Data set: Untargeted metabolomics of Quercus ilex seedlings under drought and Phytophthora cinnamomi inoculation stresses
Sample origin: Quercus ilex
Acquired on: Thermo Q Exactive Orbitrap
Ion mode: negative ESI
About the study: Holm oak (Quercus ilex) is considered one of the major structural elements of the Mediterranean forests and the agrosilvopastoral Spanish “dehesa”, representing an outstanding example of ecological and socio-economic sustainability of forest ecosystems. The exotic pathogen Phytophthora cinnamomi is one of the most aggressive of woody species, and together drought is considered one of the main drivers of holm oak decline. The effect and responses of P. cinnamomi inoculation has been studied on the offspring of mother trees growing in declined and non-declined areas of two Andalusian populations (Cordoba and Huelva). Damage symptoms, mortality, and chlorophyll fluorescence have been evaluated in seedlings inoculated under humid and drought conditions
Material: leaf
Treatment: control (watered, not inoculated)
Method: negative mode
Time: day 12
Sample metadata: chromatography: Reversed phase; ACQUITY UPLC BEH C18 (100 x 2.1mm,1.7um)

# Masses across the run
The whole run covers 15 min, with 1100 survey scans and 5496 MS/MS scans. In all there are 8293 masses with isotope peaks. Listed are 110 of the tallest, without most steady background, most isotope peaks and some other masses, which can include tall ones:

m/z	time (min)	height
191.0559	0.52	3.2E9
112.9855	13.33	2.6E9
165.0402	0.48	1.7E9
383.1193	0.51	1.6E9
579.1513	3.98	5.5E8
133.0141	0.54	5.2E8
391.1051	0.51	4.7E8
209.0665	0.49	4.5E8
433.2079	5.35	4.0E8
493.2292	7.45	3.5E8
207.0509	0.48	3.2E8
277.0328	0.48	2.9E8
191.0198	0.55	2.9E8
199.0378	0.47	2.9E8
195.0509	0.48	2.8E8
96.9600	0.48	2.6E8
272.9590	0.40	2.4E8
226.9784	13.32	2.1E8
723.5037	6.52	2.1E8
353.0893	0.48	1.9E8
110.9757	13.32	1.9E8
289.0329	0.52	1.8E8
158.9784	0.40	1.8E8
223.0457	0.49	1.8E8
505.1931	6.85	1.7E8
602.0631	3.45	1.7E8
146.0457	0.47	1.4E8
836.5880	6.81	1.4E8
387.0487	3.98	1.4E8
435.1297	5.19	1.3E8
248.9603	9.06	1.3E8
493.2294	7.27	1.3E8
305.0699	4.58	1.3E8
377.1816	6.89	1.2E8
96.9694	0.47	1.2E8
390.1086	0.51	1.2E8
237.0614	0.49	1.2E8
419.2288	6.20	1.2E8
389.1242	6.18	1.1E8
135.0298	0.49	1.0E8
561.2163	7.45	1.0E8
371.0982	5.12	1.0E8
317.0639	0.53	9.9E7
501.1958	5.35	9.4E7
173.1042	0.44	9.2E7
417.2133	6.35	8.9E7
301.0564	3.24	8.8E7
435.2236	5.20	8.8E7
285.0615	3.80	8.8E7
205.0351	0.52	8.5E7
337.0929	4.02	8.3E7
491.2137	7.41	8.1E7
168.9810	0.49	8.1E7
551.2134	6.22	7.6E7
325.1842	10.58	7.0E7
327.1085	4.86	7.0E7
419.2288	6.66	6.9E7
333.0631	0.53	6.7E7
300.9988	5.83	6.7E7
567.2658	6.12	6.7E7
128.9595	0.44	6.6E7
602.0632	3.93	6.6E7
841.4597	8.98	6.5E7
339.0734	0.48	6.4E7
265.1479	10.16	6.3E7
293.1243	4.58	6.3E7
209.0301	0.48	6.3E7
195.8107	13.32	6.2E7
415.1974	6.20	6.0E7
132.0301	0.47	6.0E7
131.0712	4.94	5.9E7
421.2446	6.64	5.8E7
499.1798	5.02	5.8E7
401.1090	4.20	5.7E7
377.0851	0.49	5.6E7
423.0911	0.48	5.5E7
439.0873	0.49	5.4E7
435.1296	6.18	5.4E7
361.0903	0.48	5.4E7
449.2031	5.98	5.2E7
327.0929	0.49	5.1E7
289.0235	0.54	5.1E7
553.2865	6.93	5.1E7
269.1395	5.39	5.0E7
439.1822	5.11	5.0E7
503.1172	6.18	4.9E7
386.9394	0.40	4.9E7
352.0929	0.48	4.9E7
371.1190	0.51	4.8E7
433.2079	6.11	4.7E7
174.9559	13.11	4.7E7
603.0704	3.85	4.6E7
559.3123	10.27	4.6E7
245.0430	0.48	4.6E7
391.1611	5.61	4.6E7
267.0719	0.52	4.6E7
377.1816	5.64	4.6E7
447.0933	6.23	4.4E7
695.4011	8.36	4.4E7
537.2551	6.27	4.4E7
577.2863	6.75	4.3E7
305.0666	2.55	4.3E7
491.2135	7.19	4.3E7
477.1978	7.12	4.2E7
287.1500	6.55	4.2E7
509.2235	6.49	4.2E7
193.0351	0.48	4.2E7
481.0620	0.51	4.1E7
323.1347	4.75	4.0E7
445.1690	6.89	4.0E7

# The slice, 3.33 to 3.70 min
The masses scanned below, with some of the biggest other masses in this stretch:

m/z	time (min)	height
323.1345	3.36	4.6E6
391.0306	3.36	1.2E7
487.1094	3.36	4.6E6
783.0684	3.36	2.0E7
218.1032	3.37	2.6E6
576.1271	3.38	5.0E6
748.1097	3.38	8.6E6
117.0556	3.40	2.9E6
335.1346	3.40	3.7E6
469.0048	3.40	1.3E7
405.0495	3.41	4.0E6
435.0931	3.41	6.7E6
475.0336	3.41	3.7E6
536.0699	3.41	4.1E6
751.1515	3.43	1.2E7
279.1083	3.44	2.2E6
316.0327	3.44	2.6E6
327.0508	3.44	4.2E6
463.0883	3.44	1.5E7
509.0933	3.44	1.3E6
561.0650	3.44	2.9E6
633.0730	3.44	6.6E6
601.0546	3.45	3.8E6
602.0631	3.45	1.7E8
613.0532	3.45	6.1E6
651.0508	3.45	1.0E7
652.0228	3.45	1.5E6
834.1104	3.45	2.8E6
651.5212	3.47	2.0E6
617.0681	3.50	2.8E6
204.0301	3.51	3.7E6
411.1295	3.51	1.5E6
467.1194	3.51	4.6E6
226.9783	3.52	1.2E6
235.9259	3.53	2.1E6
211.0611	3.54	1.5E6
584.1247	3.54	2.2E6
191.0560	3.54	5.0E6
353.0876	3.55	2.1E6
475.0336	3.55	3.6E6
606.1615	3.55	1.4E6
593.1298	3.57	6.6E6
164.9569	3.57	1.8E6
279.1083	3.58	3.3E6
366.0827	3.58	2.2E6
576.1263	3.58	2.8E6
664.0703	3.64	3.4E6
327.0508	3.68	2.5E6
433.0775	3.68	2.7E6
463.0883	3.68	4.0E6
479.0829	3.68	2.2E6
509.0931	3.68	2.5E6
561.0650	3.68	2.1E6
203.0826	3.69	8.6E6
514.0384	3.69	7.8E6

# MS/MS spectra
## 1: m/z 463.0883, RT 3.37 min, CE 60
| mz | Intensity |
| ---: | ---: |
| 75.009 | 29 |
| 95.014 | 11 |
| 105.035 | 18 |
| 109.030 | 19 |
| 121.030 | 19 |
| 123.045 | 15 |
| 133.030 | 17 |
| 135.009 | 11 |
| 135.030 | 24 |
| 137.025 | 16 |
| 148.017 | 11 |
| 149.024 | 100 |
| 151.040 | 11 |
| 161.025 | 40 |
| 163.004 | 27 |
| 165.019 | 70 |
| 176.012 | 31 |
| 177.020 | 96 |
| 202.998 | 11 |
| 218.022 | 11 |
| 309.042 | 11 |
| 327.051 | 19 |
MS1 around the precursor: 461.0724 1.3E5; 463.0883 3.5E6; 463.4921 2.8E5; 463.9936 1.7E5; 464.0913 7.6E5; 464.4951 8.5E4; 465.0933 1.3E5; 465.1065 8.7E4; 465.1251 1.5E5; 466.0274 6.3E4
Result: The ion is C21H19O12-. May be an in-source fragment.
Fragment ions:
327.051 = C17H11O7-
218.022 = C11H6O5-•
177.020 = C9H5O4-
165.019 = C8H5O4-
161.025 = C9H5O3-
151.040 = C8H7O3-
149.024 = C8H5O3-
137.025 = C7H5O3-
135.030 = C4H7O5-
133.030 = C8H5O2-
123.045 = C7H7O2-
121.030 = C7H5O2-
109.030 = C6H5O2-
105.035 = C7H5O-
95.014 = C5H3O2-
75.009 = C2H3O3-

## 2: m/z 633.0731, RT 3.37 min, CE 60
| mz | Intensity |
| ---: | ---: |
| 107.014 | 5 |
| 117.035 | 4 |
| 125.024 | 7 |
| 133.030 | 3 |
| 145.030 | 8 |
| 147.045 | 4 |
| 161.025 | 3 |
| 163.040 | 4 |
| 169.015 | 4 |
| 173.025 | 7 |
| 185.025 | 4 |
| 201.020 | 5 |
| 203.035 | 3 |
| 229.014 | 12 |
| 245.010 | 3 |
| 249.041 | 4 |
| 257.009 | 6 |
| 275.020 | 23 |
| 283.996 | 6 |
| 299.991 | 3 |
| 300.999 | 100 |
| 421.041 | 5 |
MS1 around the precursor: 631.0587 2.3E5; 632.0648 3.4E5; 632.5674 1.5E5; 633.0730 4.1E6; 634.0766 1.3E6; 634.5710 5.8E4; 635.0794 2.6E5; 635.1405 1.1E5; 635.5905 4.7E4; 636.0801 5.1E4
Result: Likely formula C27H22O18 ([M-H]-, ion C27H21O18-).
Fragment ions:
421.041 = C18H13O12-
275.020 = C13H7O7-
169.015 = C7H5O5-
145.030 = C9H5O2-
125.024 = C6H5O3-

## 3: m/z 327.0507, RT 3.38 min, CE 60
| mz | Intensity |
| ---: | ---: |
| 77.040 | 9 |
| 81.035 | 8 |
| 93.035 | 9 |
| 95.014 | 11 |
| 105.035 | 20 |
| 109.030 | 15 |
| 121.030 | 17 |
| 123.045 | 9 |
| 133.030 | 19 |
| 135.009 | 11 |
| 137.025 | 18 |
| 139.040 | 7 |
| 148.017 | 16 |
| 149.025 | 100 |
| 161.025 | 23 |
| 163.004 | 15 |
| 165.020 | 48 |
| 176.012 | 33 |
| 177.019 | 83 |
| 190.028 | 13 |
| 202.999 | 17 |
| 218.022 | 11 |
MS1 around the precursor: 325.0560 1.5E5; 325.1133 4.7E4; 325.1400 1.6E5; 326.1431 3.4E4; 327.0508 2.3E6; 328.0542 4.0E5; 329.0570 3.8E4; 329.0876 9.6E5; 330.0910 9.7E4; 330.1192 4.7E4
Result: Appears at about the same time as scan 1, whose fragments include this mass, so it may be a piece broken off in the ion source. Going by this scan only: The ion is C17H11O7-.
Fragment ions:
218.022 = C11H6O5-•
190.028 = C10H6O4-•
177.019 = C9H5O4-
165.020 = C8H5O4-
161.025 = C9H5O3-
149.025 = C8H5O3-
137.025 = C7H5O3-
133.030 = C8H5O2-
121.030 = C7H5O2-
109.030 = C6H5O2-
105.035 = C7H5O-
95.014 = C5H3O2-
93.035 = C6H5O-
81.035 = C5H5O-
77.040 = C6H5-

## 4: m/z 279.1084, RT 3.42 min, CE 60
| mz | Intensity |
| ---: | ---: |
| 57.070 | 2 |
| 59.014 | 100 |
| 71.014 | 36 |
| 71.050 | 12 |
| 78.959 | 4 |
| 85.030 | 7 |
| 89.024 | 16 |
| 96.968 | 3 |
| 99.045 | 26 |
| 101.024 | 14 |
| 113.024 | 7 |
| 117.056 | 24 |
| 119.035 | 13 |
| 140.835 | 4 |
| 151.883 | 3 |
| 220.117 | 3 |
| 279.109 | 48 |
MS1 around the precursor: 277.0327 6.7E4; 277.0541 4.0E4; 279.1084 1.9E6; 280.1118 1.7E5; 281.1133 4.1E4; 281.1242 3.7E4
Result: Likely formula C11H20O8 ([M-H]-, ion C11H19O8-).
Fragment ions:
279.109 = C11H19O8- (precursor)
119.035 = C4H7O4-
117.056 = C5H9O3-
113.024 = C5H5O3-
101.024 = C4H5O3-
99.045 = C5H7O2-
89.024 = C3H5O3-
85.030 = C4H5O2-
71.050 = C4H7O-
71.014 = C3H3O2-
59.014 = C2H3O2-

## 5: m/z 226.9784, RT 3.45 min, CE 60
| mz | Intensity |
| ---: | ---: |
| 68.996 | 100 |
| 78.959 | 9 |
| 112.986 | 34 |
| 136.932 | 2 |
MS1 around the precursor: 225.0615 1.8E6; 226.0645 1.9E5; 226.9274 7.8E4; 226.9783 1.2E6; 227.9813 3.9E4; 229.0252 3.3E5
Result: The ion is C4HF6O4-.
Fragment ions:
112.986 = C2F3O2-
68.996 = CF3-

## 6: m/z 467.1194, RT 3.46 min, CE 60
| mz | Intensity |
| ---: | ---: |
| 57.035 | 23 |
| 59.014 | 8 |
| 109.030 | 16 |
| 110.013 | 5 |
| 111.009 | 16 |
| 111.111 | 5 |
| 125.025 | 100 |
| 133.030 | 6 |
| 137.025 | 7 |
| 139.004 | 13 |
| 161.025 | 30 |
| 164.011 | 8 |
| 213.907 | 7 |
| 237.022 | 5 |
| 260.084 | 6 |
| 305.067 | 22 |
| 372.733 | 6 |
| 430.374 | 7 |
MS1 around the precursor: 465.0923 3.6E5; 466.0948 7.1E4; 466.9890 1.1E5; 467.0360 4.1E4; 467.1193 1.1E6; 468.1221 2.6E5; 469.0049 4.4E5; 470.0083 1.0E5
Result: Likely formula C21H24O12 ([M-H]-, ion C21H23O12-).
Structure candidates for C21H24O12 [M-H]-, most likely first:
OCC1OC(Oc2c(O)cc(O)c3c2OC(c2ccc(O)c(O)c2)C(O)C3)C(O)C(O)C1O (0.10)
OCC1OC(Oc2c(O)cc3c(c2O)CC(O)C(c2ccc(O)c(O)c2)O3)C(O)C(O)C1O (0.05)
not listed (0.85)
Fragment ions:
305.067 = C15H13O7-
161.025 = C9H5O3-
137.025 = C7H5O3-
133.030 = C8H5O2-
125.025 = C6H5O3-
111.009 = C5H3O3-
109.030 = C6H5O2-
59.014 = C2H3O2-
57.035 = C3H5O-

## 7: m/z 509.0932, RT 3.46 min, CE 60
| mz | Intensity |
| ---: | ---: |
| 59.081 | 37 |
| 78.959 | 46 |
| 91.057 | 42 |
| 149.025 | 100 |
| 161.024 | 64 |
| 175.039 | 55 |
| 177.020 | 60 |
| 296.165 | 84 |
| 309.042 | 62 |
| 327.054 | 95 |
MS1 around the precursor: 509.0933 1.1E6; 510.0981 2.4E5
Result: Ion formula probably C22H21O14-.

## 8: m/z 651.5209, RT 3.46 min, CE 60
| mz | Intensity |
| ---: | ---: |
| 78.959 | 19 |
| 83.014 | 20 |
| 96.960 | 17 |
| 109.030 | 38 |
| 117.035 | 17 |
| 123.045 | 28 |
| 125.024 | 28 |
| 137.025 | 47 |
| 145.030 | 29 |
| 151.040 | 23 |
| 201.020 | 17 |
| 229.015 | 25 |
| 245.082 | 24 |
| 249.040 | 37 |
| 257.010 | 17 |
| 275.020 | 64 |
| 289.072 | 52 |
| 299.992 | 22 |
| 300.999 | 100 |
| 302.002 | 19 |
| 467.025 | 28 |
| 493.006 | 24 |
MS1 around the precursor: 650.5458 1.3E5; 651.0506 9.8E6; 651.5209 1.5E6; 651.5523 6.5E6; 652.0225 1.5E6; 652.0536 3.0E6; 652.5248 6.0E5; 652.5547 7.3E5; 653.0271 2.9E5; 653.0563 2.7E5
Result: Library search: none. Formula: undetermined. Fragments with one fitting formula: 125.024 C6H5O3-, 123.045 C7H7O2-, 109.030 C6H5O2-, 83.014 C4H3O2-. The spectrum may be mixed.

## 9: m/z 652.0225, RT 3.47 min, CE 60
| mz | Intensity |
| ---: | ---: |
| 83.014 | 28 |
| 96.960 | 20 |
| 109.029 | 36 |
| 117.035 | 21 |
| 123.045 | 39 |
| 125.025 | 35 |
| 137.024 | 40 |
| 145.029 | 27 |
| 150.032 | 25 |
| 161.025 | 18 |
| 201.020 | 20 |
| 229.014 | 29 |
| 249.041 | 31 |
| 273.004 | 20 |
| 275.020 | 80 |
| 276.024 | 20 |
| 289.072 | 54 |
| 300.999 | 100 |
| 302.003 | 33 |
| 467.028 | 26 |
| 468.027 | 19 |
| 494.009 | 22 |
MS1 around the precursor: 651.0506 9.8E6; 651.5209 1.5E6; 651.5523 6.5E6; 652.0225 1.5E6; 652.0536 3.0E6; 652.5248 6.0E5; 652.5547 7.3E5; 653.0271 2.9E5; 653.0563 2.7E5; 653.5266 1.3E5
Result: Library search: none. Formula: undetermined. Fragments with one fitting formula: 125.025 C6H5O3-, 123.045 C7H7O2-, 109.029 C6H5O2-, 83.014 C4H3O2-. The spectrum may be mixed.

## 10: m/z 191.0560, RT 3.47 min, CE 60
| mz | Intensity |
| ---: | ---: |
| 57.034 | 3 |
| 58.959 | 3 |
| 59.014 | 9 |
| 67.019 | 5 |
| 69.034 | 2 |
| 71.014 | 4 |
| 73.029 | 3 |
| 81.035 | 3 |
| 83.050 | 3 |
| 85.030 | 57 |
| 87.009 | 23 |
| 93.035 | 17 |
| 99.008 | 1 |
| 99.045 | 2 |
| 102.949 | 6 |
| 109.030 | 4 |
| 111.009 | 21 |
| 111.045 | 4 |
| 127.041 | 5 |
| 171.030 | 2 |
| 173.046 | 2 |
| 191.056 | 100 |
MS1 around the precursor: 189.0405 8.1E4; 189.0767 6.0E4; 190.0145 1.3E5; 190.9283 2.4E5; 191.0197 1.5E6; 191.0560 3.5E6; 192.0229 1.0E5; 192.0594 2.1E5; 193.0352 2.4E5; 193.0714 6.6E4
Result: [M-H]-, C7H12O6, O=C(O)C1(O)CC(O)C(O)C(O)C1, Quinic acid [level 2].
Fragment ions:
191.056 = C7H11O6- (precursor)
173.046 = C7H9O5- (loss of H2O)
127.041 = C6H7O3- (loss of CH2O2 + H2O)
111.045 = C6H7O2- (loss of CH4O4)
109.030 = C6H5O2-
99.045 = C5H7O2- (loss of C2H4O4)
93.035 = C6H5O-
87.009 = C3H3O3-
85.030 = C4H5O2-
83.050 = C5H7O-
81.035 = C5H5O-
73.029 = C3H5O2-
71.014 = C3H3O2-
69.034 = C4H5O-
67.019 = C4H3O-
59.014 = C2H3O2- acetate or sugar cross-ring ion
57.034 = C3H5O-

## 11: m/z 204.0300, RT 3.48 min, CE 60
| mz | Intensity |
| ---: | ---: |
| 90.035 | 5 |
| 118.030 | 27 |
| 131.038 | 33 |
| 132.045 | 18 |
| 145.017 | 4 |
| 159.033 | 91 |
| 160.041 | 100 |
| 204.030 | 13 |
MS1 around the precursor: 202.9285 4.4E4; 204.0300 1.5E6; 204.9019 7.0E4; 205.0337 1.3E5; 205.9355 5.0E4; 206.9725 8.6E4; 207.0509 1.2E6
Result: Likely formula C10H7NO4 ([M-H]-, ion C10H6NO4-).
Fragment ions:
204.030 = C10H6NO4- (precursor)
160.041 = C9H6NO2- (loss of CO2)
159.033 = C9H5NO2-•
132.045 = C8H6NO- (loss of C2O3)
131.038 = C8H5NO-•
118.030 = C7H4NO- (loss of C3H2O3)
90.035 = C6H4N-

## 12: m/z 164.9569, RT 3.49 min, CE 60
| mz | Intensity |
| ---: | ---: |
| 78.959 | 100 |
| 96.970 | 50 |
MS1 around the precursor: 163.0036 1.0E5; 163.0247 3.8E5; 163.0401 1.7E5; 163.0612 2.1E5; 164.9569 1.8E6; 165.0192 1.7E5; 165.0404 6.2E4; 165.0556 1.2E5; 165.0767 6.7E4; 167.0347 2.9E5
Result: Tentatively dihydroxymethyl dihydrogen phosphate, O=P(O)(O)OC(O)O or a related isomer (CH5O6P, [M+Na-2H]-). Another ion of the same compound would help confirm this.
Fragment ions:
96.970 = H2O4P- (loss of CHNaO2)
78.959 = O3P- (loss of CH3NaO3)

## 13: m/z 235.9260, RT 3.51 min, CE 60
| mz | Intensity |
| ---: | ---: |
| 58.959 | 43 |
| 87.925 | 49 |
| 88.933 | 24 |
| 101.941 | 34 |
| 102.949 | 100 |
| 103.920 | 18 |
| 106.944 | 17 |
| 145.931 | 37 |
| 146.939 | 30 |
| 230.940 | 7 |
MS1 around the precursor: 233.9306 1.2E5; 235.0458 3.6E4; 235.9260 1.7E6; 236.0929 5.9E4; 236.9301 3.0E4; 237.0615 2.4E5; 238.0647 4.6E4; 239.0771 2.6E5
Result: Reads as inorganic or metal-containing ion.

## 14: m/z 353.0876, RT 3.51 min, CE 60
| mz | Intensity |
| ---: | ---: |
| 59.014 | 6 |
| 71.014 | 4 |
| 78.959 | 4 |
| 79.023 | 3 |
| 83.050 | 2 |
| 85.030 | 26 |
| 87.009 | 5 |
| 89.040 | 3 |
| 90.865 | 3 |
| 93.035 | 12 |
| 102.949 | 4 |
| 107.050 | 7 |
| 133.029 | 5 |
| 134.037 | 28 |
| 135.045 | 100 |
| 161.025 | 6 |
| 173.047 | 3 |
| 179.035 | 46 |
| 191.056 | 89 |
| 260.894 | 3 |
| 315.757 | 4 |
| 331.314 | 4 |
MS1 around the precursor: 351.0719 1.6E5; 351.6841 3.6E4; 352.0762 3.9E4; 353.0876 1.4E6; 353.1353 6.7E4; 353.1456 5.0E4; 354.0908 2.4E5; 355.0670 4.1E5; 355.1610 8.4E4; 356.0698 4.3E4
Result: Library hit: Chlorogenic Acid; C16H18O9; [M-H]-; O=C(C=Cc1ccc(O)c(O)c1)OC1CC(O)(C(=O)O)CC(O)C1O.
Fragment ions:
191.056 = C7H11O6- quinate
179.035 = C9H7O4- caffeate
173.047 = C7H9O5- from *C1CC(O)(C(=O)O)CC(O)C1O
161.025 = C9H5O3- from *C(=O)C=Cc1ccc(O)c(O)c1
135.045 = C8H7O2- from *C=Cc1ccc(O)c(O)c1
134.037 = C8H6O2-•
133.029 = C8H5O2- from *C=Cc1ccc(O)c(O)c1
107.050 = C7H7O-
93.035 = C6H5O-
87.009 = C3H3O3-
85.030 = C4H5O2-
83.050 = C5H7O-
71.014 = C3H3O2-
59.014 = C2H3O2- acetate or sugar cross-ring ion

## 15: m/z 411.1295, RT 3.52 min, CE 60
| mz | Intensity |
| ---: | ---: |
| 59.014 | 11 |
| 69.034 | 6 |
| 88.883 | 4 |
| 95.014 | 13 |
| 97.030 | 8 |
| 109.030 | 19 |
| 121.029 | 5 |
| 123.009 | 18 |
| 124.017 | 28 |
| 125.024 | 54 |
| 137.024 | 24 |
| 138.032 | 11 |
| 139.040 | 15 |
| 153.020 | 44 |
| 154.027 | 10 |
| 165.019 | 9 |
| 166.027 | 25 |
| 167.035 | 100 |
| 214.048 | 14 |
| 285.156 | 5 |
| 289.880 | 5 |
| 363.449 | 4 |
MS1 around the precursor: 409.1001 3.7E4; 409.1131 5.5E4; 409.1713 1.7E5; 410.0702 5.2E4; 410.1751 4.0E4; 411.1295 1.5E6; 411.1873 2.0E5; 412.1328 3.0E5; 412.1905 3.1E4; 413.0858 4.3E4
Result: The ion is C19H23O10-.
Fragment ions:
214.048 = C9H10O6-•
167.035 = C8H7O4-
166.027 = C8H6O4-•
165.019 = C8H5O4-
154.027 = C7H6O4-•
153.020 = C7H5O4-
139.040 = C7H7O3-
138.032 = C7H6O3-•
137.024 = C7H5O3-
125.024 = C6H5O3-
124.017 = C6H4O3-•
121.029 = C7H5O2-
109.030 = C6H5O2-
97.030 = C5H5O2-
95.014 = C5H3O2-
69.034 = C4H5O-
59.014 = C2H3O2-

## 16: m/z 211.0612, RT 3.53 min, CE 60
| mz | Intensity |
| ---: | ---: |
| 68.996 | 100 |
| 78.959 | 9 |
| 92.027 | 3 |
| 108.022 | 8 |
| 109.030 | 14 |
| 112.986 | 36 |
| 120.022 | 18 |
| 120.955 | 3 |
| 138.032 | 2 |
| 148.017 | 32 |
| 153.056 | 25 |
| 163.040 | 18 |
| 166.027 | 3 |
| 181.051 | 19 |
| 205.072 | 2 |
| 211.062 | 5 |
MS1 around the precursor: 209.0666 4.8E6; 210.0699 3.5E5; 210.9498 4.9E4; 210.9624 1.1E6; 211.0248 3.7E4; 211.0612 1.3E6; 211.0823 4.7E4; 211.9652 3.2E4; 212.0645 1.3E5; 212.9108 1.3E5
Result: Likely formula C10H12O5 ([M-H]-, ion C10H11O5-). Much of the strong signal is not assigned to this ion. The spectrum may be mixed.

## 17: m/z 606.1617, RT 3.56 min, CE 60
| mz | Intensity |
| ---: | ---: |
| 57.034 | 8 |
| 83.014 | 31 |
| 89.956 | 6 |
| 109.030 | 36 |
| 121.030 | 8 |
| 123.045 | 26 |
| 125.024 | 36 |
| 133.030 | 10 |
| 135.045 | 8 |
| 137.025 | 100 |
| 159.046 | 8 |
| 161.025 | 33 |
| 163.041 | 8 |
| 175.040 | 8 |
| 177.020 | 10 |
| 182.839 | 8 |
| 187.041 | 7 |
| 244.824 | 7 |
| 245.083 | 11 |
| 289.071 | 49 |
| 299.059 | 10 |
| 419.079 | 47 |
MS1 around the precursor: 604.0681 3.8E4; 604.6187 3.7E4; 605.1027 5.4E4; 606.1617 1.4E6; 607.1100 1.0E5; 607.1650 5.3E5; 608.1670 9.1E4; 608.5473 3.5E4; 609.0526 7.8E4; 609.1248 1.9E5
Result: Ion formula probably C31H28NO12-.
Fragment ions:
289.071 = C15H13O6-
245.083 = C14H13O4-
187.041 = C11H7O3-
177.020 = C9H5O4-
175.040 = C10H7O3-
163.041 = C9H7O3-
161.025 = C9H5O3-
159.046 = C10H7O2-
137.025 = C7H5O3-
135.045 = C8H7O2-
133.030 = C8H5O2-
125.024 = C6H5O3-
123.045 = C7H7O2-
121.030 = C7H5O2-
109.030 = C6H5O2-
83.014 = C4H3O2-
57.034 = C3H5O-

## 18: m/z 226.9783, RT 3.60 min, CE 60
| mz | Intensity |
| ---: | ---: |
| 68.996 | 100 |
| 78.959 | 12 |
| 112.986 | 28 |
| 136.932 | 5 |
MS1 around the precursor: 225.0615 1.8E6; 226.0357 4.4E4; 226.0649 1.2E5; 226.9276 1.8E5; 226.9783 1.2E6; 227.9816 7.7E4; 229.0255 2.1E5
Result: The ion is C4HF6O4-. Likely class: Carboxylic acids and derivatives.
Fragment ions:
112.986 = C2F3O2-
68.996 = CF3-

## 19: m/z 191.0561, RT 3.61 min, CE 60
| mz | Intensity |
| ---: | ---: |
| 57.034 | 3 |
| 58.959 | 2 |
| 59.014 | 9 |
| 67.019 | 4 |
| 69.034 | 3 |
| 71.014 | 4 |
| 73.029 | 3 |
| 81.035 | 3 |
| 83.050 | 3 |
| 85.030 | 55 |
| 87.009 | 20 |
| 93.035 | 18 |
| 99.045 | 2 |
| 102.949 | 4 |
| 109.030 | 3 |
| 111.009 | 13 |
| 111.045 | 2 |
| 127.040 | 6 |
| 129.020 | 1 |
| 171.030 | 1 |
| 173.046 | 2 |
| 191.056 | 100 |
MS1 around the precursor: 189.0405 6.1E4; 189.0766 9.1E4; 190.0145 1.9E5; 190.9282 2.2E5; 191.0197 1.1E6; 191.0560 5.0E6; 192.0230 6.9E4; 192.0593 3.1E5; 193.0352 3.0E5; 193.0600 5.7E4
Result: Level 2: Quinic acid | C7H12O6 | [M-H]- | O=C(O)C1(O)CC(O)C(O)C(O)C1.
Fragment ions:
191.056 = C7H11O6- (precursor)
173.046 = C7H9O5- (loss of H2O)
127.040 = C6H7O3- (loss of CH2O2 + H2O)
111.045 = C6H7O2- (loss of CH4O4)
109.030 = C6H5O2-
99.045 = C5H7O2- (loss of C2H4O4)
93.035 = C6H5O-
87.009 = C3H3O3-
85.030 = C4H5O2-
83.050 = C5H7O-
81.035 = C5H5O-
73.029 = C3H5O2-
71.014 = C3H3O2-
69.034 = C4H5O-
67.019 = C4H3O-
59.014 = C2H3O2- acetate or sugar cross-ring ion
57.034 = C3H5O-

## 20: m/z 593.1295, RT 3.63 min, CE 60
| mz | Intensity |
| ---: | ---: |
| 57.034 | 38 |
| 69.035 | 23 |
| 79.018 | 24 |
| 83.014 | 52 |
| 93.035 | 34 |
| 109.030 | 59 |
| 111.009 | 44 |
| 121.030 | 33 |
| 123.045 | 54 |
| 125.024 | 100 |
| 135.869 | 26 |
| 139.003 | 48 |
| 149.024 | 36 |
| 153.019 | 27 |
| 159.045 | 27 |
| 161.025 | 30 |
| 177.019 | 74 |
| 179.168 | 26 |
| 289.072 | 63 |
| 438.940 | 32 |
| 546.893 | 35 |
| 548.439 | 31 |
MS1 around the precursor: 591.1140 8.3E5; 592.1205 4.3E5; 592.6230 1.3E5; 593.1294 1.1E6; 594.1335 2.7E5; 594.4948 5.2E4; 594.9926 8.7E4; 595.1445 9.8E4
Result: Tentatively Procyanidin, Oc1cc(O)c2c(c1)OC(c1ccc(O)c(O)c1)C(OC1(c3ccc(O)c(O)c3)Oc3cc(O)cc(O)c3C(O)C1O)C2 or a related isomer (C30H26O13, [M-H]-).
Structure candidates for C30H26O13 [M-H]-, most likely first:
Procyanidin, Oc1cc(O)c2c(c1)OC(c1ccc(O)c(O)c1)C(OC1(c3ccc(O)c(O)c3)Oc3cc(O)cc(O)c3C(O)C1O)C2 (0.43)
Oc1cc(O)c2c(c1)OC(c1ccc(O)c(O)c1)C(OC1(O)C(O)c3c(O)cc(O)cc3OC1c1ccc(O)c(O)c1)C2 (0.07)
not listed (0.50)
Fragment ions:
289.072 = C15H13O6-
177.019 = C9H5O4-
161.025 = C9H5O3-
159.045 = C10H7O2-
153.019 = C7H5O4-
149.024 = C8H5O3-
125.024 = C6H5O3-
123.045 = C7H7O2-
121.030 = C7H5O2-
111.009 = C5H3O3-
109.030 = C6H5O2-
93.035 = C6H5O-
83.014 = C4H3O2-
79.018 = C5H3O-
69.035 = C4H5O-
57.034 = C3H5O-

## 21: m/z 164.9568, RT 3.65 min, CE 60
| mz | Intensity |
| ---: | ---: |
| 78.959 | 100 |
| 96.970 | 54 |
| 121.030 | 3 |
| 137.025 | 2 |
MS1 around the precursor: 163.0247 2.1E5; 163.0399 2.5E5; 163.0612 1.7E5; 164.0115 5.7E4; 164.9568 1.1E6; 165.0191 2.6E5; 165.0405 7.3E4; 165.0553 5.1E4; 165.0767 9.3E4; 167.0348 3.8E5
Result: Reads as inorganic or metal-containing ion.

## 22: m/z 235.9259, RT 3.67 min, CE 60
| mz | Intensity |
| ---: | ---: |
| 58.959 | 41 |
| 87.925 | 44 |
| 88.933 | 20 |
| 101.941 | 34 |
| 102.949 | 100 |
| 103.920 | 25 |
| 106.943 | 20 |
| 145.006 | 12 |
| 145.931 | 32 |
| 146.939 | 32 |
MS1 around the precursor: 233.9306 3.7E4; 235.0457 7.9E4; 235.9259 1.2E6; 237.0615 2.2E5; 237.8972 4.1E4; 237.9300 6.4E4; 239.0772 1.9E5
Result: Reads as inorganic or metal-containing ion.

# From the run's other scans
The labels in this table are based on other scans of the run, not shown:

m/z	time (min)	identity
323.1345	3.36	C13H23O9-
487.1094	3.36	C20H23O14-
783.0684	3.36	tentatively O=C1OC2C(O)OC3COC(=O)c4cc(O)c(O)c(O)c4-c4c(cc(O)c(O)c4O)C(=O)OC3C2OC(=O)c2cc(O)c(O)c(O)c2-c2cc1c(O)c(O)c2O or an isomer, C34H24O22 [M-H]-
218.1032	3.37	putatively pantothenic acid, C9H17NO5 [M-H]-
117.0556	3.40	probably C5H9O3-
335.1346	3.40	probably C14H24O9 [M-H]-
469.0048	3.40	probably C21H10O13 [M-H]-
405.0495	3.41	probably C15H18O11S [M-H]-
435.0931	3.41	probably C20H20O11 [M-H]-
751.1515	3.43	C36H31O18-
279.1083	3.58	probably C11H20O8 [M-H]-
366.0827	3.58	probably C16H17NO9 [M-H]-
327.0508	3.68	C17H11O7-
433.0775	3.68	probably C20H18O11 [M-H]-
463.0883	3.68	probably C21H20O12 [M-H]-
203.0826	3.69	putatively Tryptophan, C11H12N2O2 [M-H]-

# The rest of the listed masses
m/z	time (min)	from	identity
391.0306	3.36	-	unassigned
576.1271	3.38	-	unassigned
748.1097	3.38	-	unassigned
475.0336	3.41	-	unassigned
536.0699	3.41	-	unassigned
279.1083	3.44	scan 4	probably C11H20O8 [M-H]-
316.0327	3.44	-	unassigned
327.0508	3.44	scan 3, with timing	C17H11O7-, probably an in-source fragment of the molecule that gives 463.0883 (C21H19O12-)
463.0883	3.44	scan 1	C21H19O12-
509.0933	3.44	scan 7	tentatively C22H21O14-
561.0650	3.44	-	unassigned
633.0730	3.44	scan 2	probably C27H22O18 [M-H]-
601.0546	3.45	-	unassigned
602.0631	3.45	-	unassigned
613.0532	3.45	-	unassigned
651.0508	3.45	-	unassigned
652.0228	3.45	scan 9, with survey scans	probably an isotope peak of 651.5212
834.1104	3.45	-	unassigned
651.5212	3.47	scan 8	unassigned
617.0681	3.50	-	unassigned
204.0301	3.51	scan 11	probably C10H7NO4 [M-H]-
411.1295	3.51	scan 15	C19H23O10-
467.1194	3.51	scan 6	probably C21H24O12 [M-H]-
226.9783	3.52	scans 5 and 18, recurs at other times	C4HF6O4- (perhaps background, or a peak's tail)
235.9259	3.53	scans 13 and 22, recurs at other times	probably an inorganic or metal-containing ion (perhaps background, or a peak's tail)
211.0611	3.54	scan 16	probably C10H12O5 [M-H]- (the spectrum may be mixed)
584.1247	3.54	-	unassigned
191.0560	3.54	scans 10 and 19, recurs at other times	putatively Quinic acid, C7H12O6 [M-H]- (perhaps background, or a peak's tail)
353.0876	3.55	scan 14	putatively Chlorogenic Acid, C16H18O9 [M-H]-
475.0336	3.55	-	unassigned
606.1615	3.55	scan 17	tentatively C31H28NO12-
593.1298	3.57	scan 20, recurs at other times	tentatively Procyanidin or an isomer, C30H26O13 [M-H]- (perhaps background, or a peak's tail)
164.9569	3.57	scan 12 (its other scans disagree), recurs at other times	tentatively dihydroxymethyl dihydrogen phosphate or an isomer, CH5O6P [M+Na-2H]- (perhaps background, or a peak's tail)
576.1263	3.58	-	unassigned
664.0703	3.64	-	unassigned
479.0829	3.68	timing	probably [M+HCOO]- of the molecule that gives 433.0775 (C20H18O11)
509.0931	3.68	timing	probably [M+HCOO]- of the molecule that gives 463.0883 (C21H20O12)
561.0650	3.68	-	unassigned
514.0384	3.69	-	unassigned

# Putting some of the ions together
- At 3.68 min, 2 masses probably come from one molecule, C21H20O12: 463.0883 [M-H]- and 509.0931 [M+HCOO]-.
- At 3.68 min, 2 masses probably come from one molecule, C20H18O11: 433.0775 [M-H]- and 479.0829 [M+HCOO]-.